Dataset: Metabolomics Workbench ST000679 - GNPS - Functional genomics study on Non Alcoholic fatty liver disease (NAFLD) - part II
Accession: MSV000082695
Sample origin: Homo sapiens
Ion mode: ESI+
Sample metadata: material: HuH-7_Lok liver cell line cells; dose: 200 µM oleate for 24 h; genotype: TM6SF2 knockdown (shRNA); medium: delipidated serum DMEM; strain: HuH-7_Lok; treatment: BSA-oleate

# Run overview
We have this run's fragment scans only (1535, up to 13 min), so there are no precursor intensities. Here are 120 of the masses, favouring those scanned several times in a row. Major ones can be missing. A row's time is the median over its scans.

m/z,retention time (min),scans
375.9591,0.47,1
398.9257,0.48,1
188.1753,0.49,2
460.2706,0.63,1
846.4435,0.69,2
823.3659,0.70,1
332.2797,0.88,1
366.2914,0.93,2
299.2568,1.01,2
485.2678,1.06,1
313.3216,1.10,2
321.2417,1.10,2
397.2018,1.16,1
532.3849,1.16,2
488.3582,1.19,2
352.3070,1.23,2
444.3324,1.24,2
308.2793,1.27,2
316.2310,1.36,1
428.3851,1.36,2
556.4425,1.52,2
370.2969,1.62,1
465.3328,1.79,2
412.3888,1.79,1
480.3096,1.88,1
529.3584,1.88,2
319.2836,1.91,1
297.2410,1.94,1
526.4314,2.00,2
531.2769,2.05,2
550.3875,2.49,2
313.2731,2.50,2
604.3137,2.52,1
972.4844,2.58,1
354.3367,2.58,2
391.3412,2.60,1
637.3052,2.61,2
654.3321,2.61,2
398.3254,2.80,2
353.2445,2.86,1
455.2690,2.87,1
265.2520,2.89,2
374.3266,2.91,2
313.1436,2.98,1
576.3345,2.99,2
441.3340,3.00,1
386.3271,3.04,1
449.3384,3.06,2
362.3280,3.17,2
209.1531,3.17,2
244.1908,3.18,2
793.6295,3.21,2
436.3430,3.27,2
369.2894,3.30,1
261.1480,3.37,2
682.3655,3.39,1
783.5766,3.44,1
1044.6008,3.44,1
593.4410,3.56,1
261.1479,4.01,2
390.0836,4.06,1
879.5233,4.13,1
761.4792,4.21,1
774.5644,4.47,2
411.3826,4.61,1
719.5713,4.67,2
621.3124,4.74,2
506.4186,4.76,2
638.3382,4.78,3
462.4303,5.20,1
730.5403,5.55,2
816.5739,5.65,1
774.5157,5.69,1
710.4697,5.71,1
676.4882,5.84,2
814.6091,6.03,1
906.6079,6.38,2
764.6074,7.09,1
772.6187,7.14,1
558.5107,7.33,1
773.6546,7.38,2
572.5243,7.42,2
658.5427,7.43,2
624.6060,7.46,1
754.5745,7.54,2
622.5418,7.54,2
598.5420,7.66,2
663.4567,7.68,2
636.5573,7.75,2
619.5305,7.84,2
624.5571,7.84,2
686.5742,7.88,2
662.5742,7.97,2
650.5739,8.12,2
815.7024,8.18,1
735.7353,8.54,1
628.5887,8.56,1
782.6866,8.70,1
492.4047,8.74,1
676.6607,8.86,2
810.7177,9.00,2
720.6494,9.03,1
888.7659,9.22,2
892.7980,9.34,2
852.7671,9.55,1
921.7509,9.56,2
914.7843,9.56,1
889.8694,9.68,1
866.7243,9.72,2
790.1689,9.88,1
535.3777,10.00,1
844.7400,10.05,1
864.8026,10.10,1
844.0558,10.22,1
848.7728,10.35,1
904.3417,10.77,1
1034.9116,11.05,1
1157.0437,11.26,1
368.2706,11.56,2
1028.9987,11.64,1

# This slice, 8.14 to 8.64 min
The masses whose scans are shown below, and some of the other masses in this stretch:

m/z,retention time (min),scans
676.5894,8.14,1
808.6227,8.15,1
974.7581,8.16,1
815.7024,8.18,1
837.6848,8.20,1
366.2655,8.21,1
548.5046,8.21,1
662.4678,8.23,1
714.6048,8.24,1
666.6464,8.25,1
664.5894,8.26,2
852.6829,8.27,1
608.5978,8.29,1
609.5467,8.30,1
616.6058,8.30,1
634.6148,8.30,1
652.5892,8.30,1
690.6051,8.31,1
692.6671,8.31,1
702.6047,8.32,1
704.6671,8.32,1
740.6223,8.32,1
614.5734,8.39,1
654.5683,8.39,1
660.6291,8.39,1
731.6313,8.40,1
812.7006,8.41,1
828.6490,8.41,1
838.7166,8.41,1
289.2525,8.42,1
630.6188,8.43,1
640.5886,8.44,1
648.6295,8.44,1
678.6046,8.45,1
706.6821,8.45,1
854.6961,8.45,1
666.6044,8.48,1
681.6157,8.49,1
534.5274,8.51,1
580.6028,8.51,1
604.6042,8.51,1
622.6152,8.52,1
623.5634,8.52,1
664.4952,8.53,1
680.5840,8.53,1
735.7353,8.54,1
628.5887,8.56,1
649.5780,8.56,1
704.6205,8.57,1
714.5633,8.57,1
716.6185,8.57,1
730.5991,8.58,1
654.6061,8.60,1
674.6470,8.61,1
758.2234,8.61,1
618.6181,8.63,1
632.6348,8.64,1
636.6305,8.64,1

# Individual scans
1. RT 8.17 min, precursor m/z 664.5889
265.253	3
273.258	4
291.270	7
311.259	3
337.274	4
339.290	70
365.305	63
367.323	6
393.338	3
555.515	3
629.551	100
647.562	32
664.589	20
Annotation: The fragments point to diacylglycerol: DG 18:1_20:2, C41H74O5, [M+NH4]+.
Assigned peaks:
291.270 = C20H35O+
337.274 = C21H37O3+
339.290 = C21H39O3+
365.305 = C23H41O3+
367.323 = C23H43O3+
629.551 = C41H73O4+ (loss of H2O + NH3)
647.562 = C41H75O5+ (loss of NH3)
664.589 = C41H78NO5+ (precursor)

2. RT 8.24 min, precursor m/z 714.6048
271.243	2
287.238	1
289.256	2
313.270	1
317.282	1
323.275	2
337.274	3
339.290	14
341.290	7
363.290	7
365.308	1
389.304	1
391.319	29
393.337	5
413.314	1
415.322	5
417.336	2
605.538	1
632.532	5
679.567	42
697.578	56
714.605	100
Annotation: DG 42:6, C45H76O5, [M+NH4]+; diacylglycerol by its class-specific fragments. Sum composition; the individual chains are not resolved.
Assigned peaks:
323.275 = C24H35+
337.274 = C21H37O3+
339.290 = C21H39O3+
363.290 = C23H39O3+
391.319 = C25H43O3+
393.337 = C25H45O3+
415.322 = C27H43O3+
679.567 = C45H75O4+ (loss of H2O + NH3)
697.578 = C45H77O5+ (loss of NH3)
714.605 = C45H80NO5+ (precursor)

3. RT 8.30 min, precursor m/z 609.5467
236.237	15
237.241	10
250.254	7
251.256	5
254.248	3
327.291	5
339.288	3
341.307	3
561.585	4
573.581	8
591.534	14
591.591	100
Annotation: Tentative composition C38H73O5+. Some main peaks are unassigned, so the spectrum may be mixed.

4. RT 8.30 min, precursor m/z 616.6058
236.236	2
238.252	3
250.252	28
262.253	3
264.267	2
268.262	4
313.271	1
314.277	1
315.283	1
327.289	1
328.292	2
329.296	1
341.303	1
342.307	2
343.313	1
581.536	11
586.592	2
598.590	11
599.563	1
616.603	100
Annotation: Ion C41H78NO2+, likely [M+H-H2O]+ of C41H79NO3; structure open. Class: Sphingolipids.
Assigned peaks:
236.236 = C16H30N+
238.252 = C16H32N+
250.252 = C17H32N+
262.253 = C18H32N+
264.267 = C18H34N+
268.262 = C17H34NO+
586.592 = C40H76NO+ (loss of CH2O)
598.590 = C41H76NO+ (loss of H2O)
616.603 = C41H78NO2+ (precursor)

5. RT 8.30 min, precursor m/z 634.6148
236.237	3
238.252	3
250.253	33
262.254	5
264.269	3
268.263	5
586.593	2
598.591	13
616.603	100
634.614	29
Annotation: Comes out with scan 4, and together they fit one molecule, C41H79NO3, as [M+H-H2O]+ there and [M+H]+ here. So this ion is probably C41H80NO3+.
Assigned peaks:
250.253 = C17H32N+
262.254 = C18H32N+
268.263 = C17H34NO+
598.591 = C41H76NO+ (loss of 2 H2O)
616.603 = C41H78NO2+ (loss of H2O)
634.614 = C41H80NO3+ (precursor)

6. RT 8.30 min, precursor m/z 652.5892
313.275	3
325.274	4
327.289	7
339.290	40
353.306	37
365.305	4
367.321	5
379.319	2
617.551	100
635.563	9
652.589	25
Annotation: Fragments are those of a diacylglycerol. Mass fits DG 18:1_19:1, C40H74O5, as [M+NH4]+.
Assigned peaks:
327.289 = C20H39O3+
339.290 = C21H39O3+
353.306 = C22H41O3+
365.305 = C23H41O3+
367.321 = C23H43O3+
617.551 = C40H73O4+ (loss of H2O + NH3)
635.563 = C40H75O5+ (loss of NH3)
652.589 = C40H78NO5+ (precursor)

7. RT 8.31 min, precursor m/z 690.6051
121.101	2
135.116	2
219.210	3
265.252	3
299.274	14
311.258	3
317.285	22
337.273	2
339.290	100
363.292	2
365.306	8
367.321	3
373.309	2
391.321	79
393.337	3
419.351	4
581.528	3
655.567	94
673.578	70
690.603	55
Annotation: [M+NH4]+ of DG 18:1_22:3, C43H76O5 (rule-based lipid annotation). Double-bond positions are not determined.
Assigned peaks:
299.274 = C22H35+
317.285 = C22H37O+
339.290 = C21H39O3+
365.306 = C23H41O3+
391.321 = C25H43O3+
655.567 = C43H75O4+ (loss of H2O + NH3)
673.578 = C43H77O5+ (loss of NH3)
690.603 = C43H80NO5+ (precursor)

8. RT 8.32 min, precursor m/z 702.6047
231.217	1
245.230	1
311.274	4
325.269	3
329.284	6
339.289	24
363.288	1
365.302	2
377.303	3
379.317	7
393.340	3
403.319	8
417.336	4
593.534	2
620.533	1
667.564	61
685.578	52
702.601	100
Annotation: DG 18:1_23:4, C44H76O5, [M+NH4]+; diacylglycerol by its class-specific fragments.
Assigned peaks:
311.274 = C23H35+
329.284 = C23H37O+
339.289 = C21H39O3+
377.303 = C24H41O3+
403.319 = C26H43O3+
417.336 = C27H45O3+
667.564 = C44H75O4+ (loss of H2O + NH3)
685.578 = C44H77O5+ (loss of NH3)
702.601 = C44H80NO5+ (precursor)

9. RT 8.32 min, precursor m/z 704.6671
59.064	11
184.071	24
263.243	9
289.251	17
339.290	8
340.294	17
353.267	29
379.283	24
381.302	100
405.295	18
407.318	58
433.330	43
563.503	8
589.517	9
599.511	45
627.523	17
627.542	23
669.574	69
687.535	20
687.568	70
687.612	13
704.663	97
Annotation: No annotation.

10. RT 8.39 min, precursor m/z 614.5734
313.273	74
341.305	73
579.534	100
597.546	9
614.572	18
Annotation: DG 16:0_18:0, C37H72O5, [M+NH4]+; diacylglycerol by its class-specific fragments. The spectrum gives chain length, not branching or attachment site.
Assigned peaks:
313.273 = C19H37O3+
341.305 = C21H41O3+
579.534 = C37H71O4+ (loss of H2O + NH3)
597.546 = C37H73O5+ (loss of NH3)
614.572 = C37H76NO5+ (precursor)

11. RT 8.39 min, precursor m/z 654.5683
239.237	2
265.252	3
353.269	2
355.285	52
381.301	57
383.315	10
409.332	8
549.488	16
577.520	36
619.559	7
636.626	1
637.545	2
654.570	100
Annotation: Ion C39H76NO6+, likely [M+NH4]+ of C39H72O6; structure open. Class: Glycerolipids.
Assigned peaks:
265.252 = C18H33O+
353.269 = C21H37O4+
355.285 = C21H39O4+
381.301 = C23H41O4+
383.315 = C23H43O4+
409.332 = C25H45O4+
549.488 = C35H65O4+
577.520 = C37H69O4+ (loss of C2H7NO2)
654.570 = C39H76NO6+ (precursor)

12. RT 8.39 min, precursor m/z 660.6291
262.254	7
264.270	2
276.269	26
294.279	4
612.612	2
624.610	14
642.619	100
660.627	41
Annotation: Ion C43H82NO3+, likely [M+H]+ of C43H81NO3; structure open. Class: Sphingolipids.
Assigned peaks:
276.269 = C19H34N+
624.610 = C43H78NO+ (loss of 2 H2O)
642.619 = C43H80NO2+ (loss of H2O)
660.627 = C43H82NO3+ (precursor)

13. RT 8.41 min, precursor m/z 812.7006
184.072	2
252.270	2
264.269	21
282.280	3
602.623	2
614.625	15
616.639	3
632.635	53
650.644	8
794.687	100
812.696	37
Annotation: Ion C48H94NO8+, likely [M+H]+ of C48H93NO8; structure open. Class: Sphingolipids.
Assigned peaks:
264.269 = C18H34N+
614.625 = C42H80NO+
632.635 = C42H82NO2+
650.644 = C42H84NO3+
794.687 = C48H92NO7+ (loss of H2O)
812.696 = C48H94NO8+ (precursor)

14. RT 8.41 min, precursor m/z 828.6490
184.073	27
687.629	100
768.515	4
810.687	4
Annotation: Ion formula C47H91NO8P+; adduct and structure open. Class: Glycerophospholipids.
Assigned peaks:
184.073 = C5H15NO4P+
687.629 = C45H83O4+

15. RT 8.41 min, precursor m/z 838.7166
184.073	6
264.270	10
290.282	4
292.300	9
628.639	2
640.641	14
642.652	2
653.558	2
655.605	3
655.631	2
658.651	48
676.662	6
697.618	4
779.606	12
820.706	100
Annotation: Ion C50H96NO8+, likely [M+H]+ of C50H95NO8; structure open. Class: Sphingolipids.
Assigned peaks:
264.270 = C18H34N+
292.300 = C20H38N+
640.641 = C44H82NO+
658.651 = C44H84NO2+
676.662 = C44H86NO3+
820.706 = C50H94NO7+ (loss of H2O)

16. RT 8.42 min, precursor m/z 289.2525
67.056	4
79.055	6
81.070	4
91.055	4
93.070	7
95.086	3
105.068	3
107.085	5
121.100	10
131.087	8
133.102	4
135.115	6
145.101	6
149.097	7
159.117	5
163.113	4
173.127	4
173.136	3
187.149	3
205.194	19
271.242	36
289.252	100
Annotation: Ion formula C20H33O+; adduct and structure open. Class: Fatty Acyls.
Assigned peaks:
79.055 = C6H7+
81.070 = C6H9+
91.055 = C7H7+
93.070 = C7H9+
95.086 = C7H11+
107.085 = C8H11+
121.100 = C9H13+
145.101 = C11H13+
159.117 = C12H15+
187.149 = C14H19+
205.194 = C15H25+ (loss of C5H8O)
271.242 = C20H31+ (loss of H2O)
289.252 = C20H33O+ (precursor)

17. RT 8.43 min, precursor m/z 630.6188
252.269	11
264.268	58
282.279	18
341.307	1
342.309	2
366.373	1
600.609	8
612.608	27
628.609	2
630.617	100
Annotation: Ion formula C42H80NO2+; adduct and structure open. Class: Sphingolipids.
Assigned peaks:
252.269 = C17H34N+
264.268 = C18H34N+
282.279 = C18H36NO+
600.609 = C41H78NO+ (loss of CH2O)
612.608 = C42H78NO+ (loss of H2O)
630.617 = C42H80NO2+ (precursor)

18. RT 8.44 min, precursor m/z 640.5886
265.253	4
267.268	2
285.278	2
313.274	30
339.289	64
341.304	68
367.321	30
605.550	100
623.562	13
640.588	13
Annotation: Lipid: DG 36:1 (C39H74O5, [M+NH4]+). Only the total of carbons and double bonds is known.
Assigned peaks:
313.274 = C19H37O3+
339.289 = C21H39O3+
341.304 = C21H41O3+
367.321 = C23H43O3+
605.550 = C39H73O4+ (loss of H2O + NH3)
623.562 = C39H75O5+ (loss of NH3)
640.588 = C39H78NO5+ (precursor)

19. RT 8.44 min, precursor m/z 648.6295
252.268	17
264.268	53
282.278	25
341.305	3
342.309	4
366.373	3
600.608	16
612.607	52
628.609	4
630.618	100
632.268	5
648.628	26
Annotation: Level 3: Cer 18:1;O2/24:1 | C42H81NO3 | [M+H]+. Double-bond positions are not determined.
Assigned peaks:
252.268 = C17H34N+
264.268 = C18H34N+
282.278 = C18H36NO+
600.608 = C41H78NO+ (loss of CH4O2)
612.607 = C42H78NO+ (loss of 2 H2O)
630.618 = C42H80NO2+ (loss of H2O)
648.628 = C42H82NO3+ (precursor)

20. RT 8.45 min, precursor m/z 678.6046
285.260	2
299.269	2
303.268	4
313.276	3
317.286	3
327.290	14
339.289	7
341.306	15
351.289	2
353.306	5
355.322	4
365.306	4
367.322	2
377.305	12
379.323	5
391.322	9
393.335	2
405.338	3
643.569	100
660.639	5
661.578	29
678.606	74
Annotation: Ion C42H80NO5+, likely [M+NH4]+ of C42H76O5; structure open. Class: Glycerolipids.
Assigned peaks:
303.268 = C21H35O+
327.290 = C20H39O3+
339.289 = C21H39O3+
341.306 = C21H41O3+
353.306 = C22H41O3+
365.306 = C23H41O3+
377.305 = C24H41O3+
391.322 = C25H43O3+
643.569 = C42H75O4+ (loss of H2O + NH3)
661.578 = C42H77O5+ (loss of NH3)
678.606 = C42H80NO5+ (precursor)

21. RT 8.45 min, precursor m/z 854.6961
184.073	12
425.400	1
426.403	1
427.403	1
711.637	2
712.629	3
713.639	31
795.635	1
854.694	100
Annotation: Tentative composition C50H97NO7P+.
Assigned peaks:
184.073 = C5H15NO4P+
854.694 = C50H97NO7P+ (precursor)

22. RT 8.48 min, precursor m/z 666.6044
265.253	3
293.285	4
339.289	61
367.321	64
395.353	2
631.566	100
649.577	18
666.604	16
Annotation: Lipid: DG 18:1_20:1 (C41H76O5, [M+NH4]+). Double-bond positions are not determined.
Assigned peaks:
339.289 = C21H39O3+
367.321 = C23H43O3+
631.566 = C41H75O4+ (loss of H2O + NH3)
649.577 = C41H77O5+ (loss of NH3)
666.604 = C41H80NO5+ (precursor)

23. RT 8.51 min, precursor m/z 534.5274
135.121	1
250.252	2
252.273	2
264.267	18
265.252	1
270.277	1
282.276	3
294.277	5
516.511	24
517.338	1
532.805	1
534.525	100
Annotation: ceramide; Cer 18:1;O2/17:0; C35H69NO3; [M+H-H2O]+. Double-bond positions are not determined.
Assigned peaks:
250.252 = C17H32N+
264.267 = C18H34N+
294.277 = C19H36NO+
516.511 = C35H66NO+ (loss of H2O)
534.525 = C35H68NO2+ (precursor)

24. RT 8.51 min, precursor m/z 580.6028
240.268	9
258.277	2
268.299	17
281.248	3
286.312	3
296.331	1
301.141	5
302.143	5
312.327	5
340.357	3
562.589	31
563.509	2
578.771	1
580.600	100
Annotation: Ion C38H78NO2+, likely [M+H]+ of C38H77NO2; structure open.
Ranked candidates for C38H77NO2 [M+H]+:
N-[(2S,3R)-3-hydroxyoctadecan-2-yl]icosanamide, CCCCCCCCCCCCCCCCCCCC(=O)NC(C)C(O)CCCCCCCCCCCCCCC, p=0.29
N-(1-hydroxyoctadecan-2-yl)icosanamide, CCCCCCCCCCCCCCCCCCCC(=O)NC(CO)CCCCCCCCCCCCCCCC, p=0.10
not listed, p=0.61
Assigned peaks:
240.268 = C16H34N+
258.277 = C16H36NO+
268.299 = C18H38N+
281.248 = C18H33O2+
312.327 = C20H42NO+
340.357 = C22H46NO+
562.589 = C38H76NO+ (loss of H2O)
580.600 = C38H78NO2+ (precursor)

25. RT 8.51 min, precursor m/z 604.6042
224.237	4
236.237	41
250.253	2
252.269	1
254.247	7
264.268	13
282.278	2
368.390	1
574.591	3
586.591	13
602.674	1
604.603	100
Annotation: Ion formula C40H78NO2+; adduct and structure open. Class: Sphingolipids.
Assigned peaks:
224.237 = C15H30N+
236.237 = C16H30N+
250.253 = C17H32N+
254.247 = C16H32NO+
264.268 = C18H34N+
282.278 = C18H36NO+
574.591 = C39H76NO+ (loss of CH2O)
586.591 = C40H76NO+ (loss of H2O)
604.603 = C40H78NO2+ (precursor)

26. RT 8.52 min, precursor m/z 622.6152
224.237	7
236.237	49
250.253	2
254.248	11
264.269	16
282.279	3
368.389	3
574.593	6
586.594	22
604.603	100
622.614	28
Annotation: Probably Cer 40:1;O2, C40H79NO3, as [M+H]+.
Assigned peaks:
224.237 = C15H30N+
236.237 = C16H30N+
254.248 = C16H32NO+
264.269 = C18H34N+
574.593 = C39H76NO+ (loss of CH4O2)
586.594 = C40H76NO+ (loss of 2 H2O)
604.603 = C40H78NO2+ (loss of H2O)
622.614 = C40H80NO3+ (precursor)

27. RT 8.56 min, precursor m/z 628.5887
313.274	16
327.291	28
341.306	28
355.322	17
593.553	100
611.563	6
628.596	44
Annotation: Fragments are those of a diacylglycerol. Mass fits DG 35:0, C38H74O5, as [M+NH4]+.
Assigned peaks:
313.274 = C19H37O3+
327.291 = C20H39O3+
341.306 = C21H41O3+
355.322 = C22H43O3+
593.553 = C38H73O4+ (loss of H2O + NH3)
611.563 = C38H75O5+ (loss of NH3)

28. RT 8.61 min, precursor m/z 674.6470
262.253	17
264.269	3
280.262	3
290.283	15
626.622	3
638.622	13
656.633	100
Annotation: Tentatively the lipid Cer 44:3;O2 (C44H83NO3, [M+H]+).
Assigned peaks:
262.253 = C18H32N+
290.283 = C20H36N+
638.622 = C44H80NO+ (loss of 2 H2O)
656.633 = C44H82NO2+ (loss of H2O)

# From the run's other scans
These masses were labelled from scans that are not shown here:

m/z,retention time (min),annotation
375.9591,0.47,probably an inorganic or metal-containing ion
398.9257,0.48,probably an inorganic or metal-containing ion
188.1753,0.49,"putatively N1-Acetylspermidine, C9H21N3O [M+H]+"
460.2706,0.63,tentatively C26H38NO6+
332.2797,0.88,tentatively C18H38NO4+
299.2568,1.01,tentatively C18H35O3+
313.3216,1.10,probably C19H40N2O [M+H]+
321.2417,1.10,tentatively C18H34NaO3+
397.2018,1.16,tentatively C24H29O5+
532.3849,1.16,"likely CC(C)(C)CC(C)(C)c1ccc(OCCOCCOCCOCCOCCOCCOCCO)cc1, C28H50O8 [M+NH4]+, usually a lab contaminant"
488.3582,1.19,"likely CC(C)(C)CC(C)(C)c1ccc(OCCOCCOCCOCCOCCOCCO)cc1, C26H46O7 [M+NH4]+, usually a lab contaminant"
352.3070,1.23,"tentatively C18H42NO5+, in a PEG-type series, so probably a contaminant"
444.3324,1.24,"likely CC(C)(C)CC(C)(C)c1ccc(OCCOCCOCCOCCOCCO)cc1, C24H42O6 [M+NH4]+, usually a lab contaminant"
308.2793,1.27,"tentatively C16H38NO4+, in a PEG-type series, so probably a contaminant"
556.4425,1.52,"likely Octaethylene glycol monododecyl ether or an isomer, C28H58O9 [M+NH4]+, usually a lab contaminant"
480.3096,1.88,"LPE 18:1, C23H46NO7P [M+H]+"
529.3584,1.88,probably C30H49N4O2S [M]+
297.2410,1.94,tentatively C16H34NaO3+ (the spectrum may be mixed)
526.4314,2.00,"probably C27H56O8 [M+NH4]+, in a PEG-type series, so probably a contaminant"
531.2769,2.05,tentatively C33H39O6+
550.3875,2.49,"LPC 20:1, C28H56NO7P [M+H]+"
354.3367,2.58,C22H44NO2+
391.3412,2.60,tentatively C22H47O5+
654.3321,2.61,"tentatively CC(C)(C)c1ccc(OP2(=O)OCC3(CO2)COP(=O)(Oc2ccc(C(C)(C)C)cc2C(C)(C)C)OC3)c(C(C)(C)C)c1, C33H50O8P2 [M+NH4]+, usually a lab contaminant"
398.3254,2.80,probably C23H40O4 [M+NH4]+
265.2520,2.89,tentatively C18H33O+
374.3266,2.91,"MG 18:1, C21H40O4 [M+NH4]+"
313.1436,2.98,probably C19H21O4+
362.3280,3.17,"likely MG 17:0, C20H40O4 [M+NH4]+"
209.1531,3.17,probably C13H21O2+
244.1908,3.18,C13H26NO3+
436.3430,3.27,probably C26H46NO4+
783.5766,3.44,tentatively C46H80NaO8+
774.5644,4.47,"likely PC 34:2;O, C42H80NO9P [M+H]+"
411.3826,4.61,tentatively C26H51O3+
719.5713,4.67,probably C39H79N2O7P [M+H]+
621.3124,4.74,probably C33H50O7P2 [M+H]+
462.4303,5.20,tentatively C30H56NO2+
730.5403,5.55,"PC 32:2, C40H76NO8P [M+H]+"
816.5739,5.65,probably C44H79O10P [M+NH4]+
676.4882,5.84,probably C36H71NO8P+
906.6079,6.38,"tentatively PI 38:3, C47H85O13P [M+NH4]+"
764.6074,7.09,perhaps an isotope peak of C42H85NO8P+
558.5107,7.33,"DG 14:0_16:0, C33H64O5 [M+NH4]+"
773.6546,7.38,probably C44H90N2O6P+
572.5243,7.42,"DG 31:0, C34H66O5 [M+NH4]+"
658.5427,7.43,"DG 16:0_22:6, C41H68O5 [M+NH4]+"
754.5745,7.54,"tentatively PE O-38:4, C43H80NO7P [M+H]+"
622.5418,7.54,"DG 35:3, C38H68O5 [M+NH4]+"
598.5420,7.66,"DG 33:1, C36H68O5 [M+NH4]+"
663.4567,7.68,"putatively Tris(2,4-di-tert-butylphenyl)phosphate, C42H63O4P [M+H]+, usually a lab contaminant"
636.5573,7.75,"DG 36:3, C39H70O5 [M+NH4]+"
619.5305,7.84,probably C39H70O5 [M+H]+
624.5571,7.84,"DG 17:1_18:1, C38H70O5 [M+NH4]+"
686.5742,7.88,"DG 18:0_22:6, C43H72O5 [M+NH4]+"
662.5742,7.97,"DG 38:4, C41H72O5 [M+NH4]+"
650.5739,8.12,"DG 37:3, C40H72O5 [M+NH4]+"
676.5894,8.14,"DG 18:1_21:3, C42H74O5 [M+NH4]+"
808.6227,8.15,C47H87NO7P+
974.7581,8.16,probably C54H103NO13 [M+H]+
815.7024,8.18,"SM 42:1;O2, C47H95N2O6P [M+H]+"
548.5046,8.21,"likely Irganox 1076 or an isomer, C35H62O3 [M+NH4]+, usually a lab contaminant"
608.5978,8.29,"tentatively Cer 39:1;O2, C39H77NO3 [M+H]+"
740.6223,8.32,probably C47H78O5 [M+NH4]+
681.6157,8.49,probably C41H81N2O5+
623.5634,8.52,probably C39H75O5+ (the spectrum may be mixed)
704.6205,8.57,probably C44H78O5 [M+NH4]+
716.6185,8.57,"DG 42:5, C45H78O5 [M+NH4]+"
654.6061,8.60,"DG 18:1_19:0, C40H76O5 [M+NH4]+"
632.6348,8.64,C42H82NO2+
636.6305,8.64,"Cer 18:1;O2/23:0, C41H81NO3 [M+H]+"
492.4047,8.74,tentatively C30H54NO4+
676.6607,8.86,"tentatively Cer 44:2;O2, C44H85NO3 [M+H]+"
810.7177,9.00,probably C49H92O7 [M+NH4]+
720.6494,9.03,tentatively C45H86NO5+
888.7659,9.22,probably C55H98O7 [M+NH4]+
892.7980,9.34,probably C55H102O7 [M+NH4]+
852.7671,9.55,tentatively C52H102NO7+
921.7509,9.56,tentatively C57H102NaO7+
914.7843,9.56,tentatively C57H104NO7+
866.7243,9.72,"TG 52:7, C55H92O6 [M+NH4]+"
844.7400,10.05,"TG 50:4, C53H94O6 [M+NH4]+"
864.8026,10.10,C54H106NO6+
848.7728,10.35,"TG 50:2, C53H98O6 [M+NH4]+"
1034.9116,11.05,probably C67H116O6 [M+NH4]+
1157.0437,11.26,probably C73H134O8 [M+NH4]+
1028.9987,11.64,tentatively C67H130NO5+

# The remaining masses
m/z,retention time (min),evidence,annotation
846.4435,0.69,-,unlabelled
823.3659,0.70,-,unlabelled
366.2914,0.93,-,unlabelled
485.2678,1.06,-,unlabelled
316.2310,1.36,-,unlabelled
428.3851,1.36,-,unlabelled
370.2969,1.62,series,"probably a PEG-type polymer or detergent, in a series 44.026 Da apart in neutral mass"
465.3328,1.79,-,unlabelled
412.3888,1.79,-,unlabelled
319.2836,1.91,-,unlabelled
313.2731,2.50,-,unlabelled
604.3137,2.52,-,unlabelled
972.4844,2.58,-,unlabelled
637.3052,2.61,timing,"probably [M+H]+ of the molecule that gives 654.3321 (C33H50O8P2), usually a lab contaminant"
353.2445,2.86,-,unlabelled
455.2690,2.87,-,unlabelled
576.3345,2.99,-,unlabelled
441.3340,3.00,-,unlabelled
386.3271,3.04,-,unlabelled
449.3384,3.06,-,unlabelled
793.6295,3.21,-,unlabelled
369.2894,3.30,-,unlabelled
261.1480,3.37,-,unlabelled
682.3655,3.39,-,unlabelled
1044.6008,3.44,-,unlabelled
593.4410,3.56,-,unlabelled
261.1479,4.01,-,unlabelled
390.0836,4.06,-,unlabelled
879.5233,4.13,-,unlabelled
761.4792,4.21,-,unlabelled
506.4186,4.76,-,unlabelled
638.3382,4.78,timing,probably [M+NH4]+ of the molecule that gives 621.3124 (C33H50O7P2)
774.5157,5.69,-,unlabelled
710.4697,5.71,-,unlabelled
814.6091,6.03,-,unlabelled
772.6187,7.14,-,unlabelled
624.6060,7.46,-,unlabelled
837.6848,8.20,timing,probably [M+Na]+ of the molecule that gives 815.7024 (SM 42:1;O2)
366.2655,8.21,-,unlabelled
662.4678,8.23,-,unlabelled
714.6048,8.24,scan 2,"DG 42:6, C45H76O5 [M+NH4]+"
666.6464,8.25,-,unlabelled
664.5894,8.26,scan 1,"DG 18:1_20:2, C41H74O5 [M+NH4]+"
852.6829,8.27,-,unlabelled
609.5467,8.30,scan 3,tentatively C38H73O5+ (the spectrum may be mixed)
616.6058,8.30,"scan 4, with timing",probably [M+H-H2O]+ of the molecule that gives 634.6148 (C41H79NO3)
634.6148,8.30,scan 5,probably C41H79NO3 [M+H]+
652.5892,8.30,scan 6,"DG 18:1_19:1, C40H74O5 [M+NH4]+"
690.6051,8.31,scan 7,"DG 18:1_22:3, C43H76O5 [M+NH4]+"
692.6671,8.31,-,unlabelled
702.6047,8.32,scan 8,"DG 18:1_23:4, C44H76O5 [M+NH4]+"
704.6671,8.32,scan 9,unlabelled
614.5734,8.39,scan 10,"DG 16:0_18:0, C37H72O5 [M+NH4]+"
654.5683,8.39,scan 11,probably C39H72O6 [M+NH4]+
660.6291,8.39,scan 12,probably C43H81NO3 [M+H]+
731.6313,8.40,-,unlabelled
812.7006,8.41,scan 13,probably C48H93NO8 [M+H]+
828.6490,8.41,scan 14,C47H91NO8P+
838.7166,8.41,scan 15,probably C50H95NO8 [M+H]+
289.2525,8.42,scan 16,C20H33O+
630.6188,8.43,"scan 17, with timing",probably [M+H-H2O]+ of the molecule that gives 648.6295 (Cer 18:1;O2/24:1)
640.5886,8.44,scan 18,"DG 36:1, C39H74O5 [M+NH4]+"
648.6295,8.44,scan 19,"Cer 18:1;O2/24:1, C42H81NO3 [M+H]+"
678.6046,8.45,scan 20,probably C42H76O5 [M+NH4]+
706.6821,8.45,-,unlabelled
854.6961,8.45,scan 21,tentatively C50H97NO7P+
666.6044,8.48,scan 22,"DG 18:1_20:1, C41H76O5 [M+NH4]+"
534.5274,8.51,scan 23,"Cer 18:1;O2/17:0, C35H69NO3 [M+H-H2O]+"
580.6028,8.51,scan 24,probably C38H77NO2 [M+H]+
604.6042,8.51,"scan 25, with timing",probably [M+H-H2O]+ of the molecule that gives 622.6152 (likely Cer 40:1;O2)
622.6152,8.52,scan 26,"likely Cer 40:1;O2, C40H79NO3 [M+H]+"
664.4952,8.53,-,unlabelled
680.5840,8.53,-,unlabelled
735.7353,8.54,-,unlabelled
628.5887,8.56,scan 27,"DG 35:0, C38H74O5 [M+NH4]+"
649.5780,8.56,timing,probably [M+H]+ of the molecule that gives 666.6044 (DG 18:1_20:1)
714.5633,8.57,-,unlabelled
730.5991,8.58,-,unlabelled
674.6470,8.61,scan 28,"tentatively Cer 44:3;O2, C44H83NO3 [M+H]+"
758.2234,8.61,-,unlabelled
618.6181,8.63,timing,probably [M+H-H2O]+ of the molecule that gives 636.6305 (Cer 18:1;O2/23:0)
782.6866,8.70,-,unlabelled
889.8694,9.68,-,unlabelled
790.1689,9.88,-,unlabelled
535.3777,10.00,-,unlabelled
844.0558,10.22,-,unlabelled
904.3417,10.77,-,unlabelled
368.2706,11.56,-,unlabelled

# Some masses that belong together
- At 2.61 min, 2 masses probably come from one molecule, tentatively CC(C)(C)c1ccc(OP2(=O)OCC3(CO2)COP(=O)(Oc2ccc(C(C)(C)C)cc2C(C)(C)C)OC3)c(C(C)(C)C)c1 (C33H50O8P2), usually a lab contaminant: 654.3321 [M+NH4]+ and 637.3052 [M+H]+.
- At 4.74 min, 2 masses probably come from one molecule, C33H50O7P2: 621.3124 [M+H]+ and 638.3382 [M+NH4]+.
- At 8.18 min, 2 masses probably come from one molecule, SM 42:1;O2 (C47H95N2O6P): 815.7024 [M+H]+ and 837.6848 [M+Na]+.
- At 8.30 min, 2 masses probably come from one molecule, C41H79NO3: 634.6148 [M+H]+ and 616.6058 [M+H-H2O]+.
- At 8.44 min, 2 masses probably come from one molecule, Cer 18:1;O2/24:1 (C42H81NO3): 648.6295 [M+H]+ and 630.6188 [M+H-H2O]+.
- At 8.48 min, 2 masses probably come from one molecule, DG 18:1_20:1 (C41H76O5): 666.6044 [M+NH4]+ and 649.5780 [M+H]+.
- At 8.52 min, 2 masses probably come from one molecule, likely Cer 40:1;O2 (C40H79NO3): 622.6152 [M+H]+ and 604.6042 [M+H-H2O]+.
- At 8.64 min, 2 masses probably come from one molecule, Cer 18:1;O2/23:0 (C41H81NO3): 636.6305 [M+H]+ and 618.6181 [M+H-H2O]+.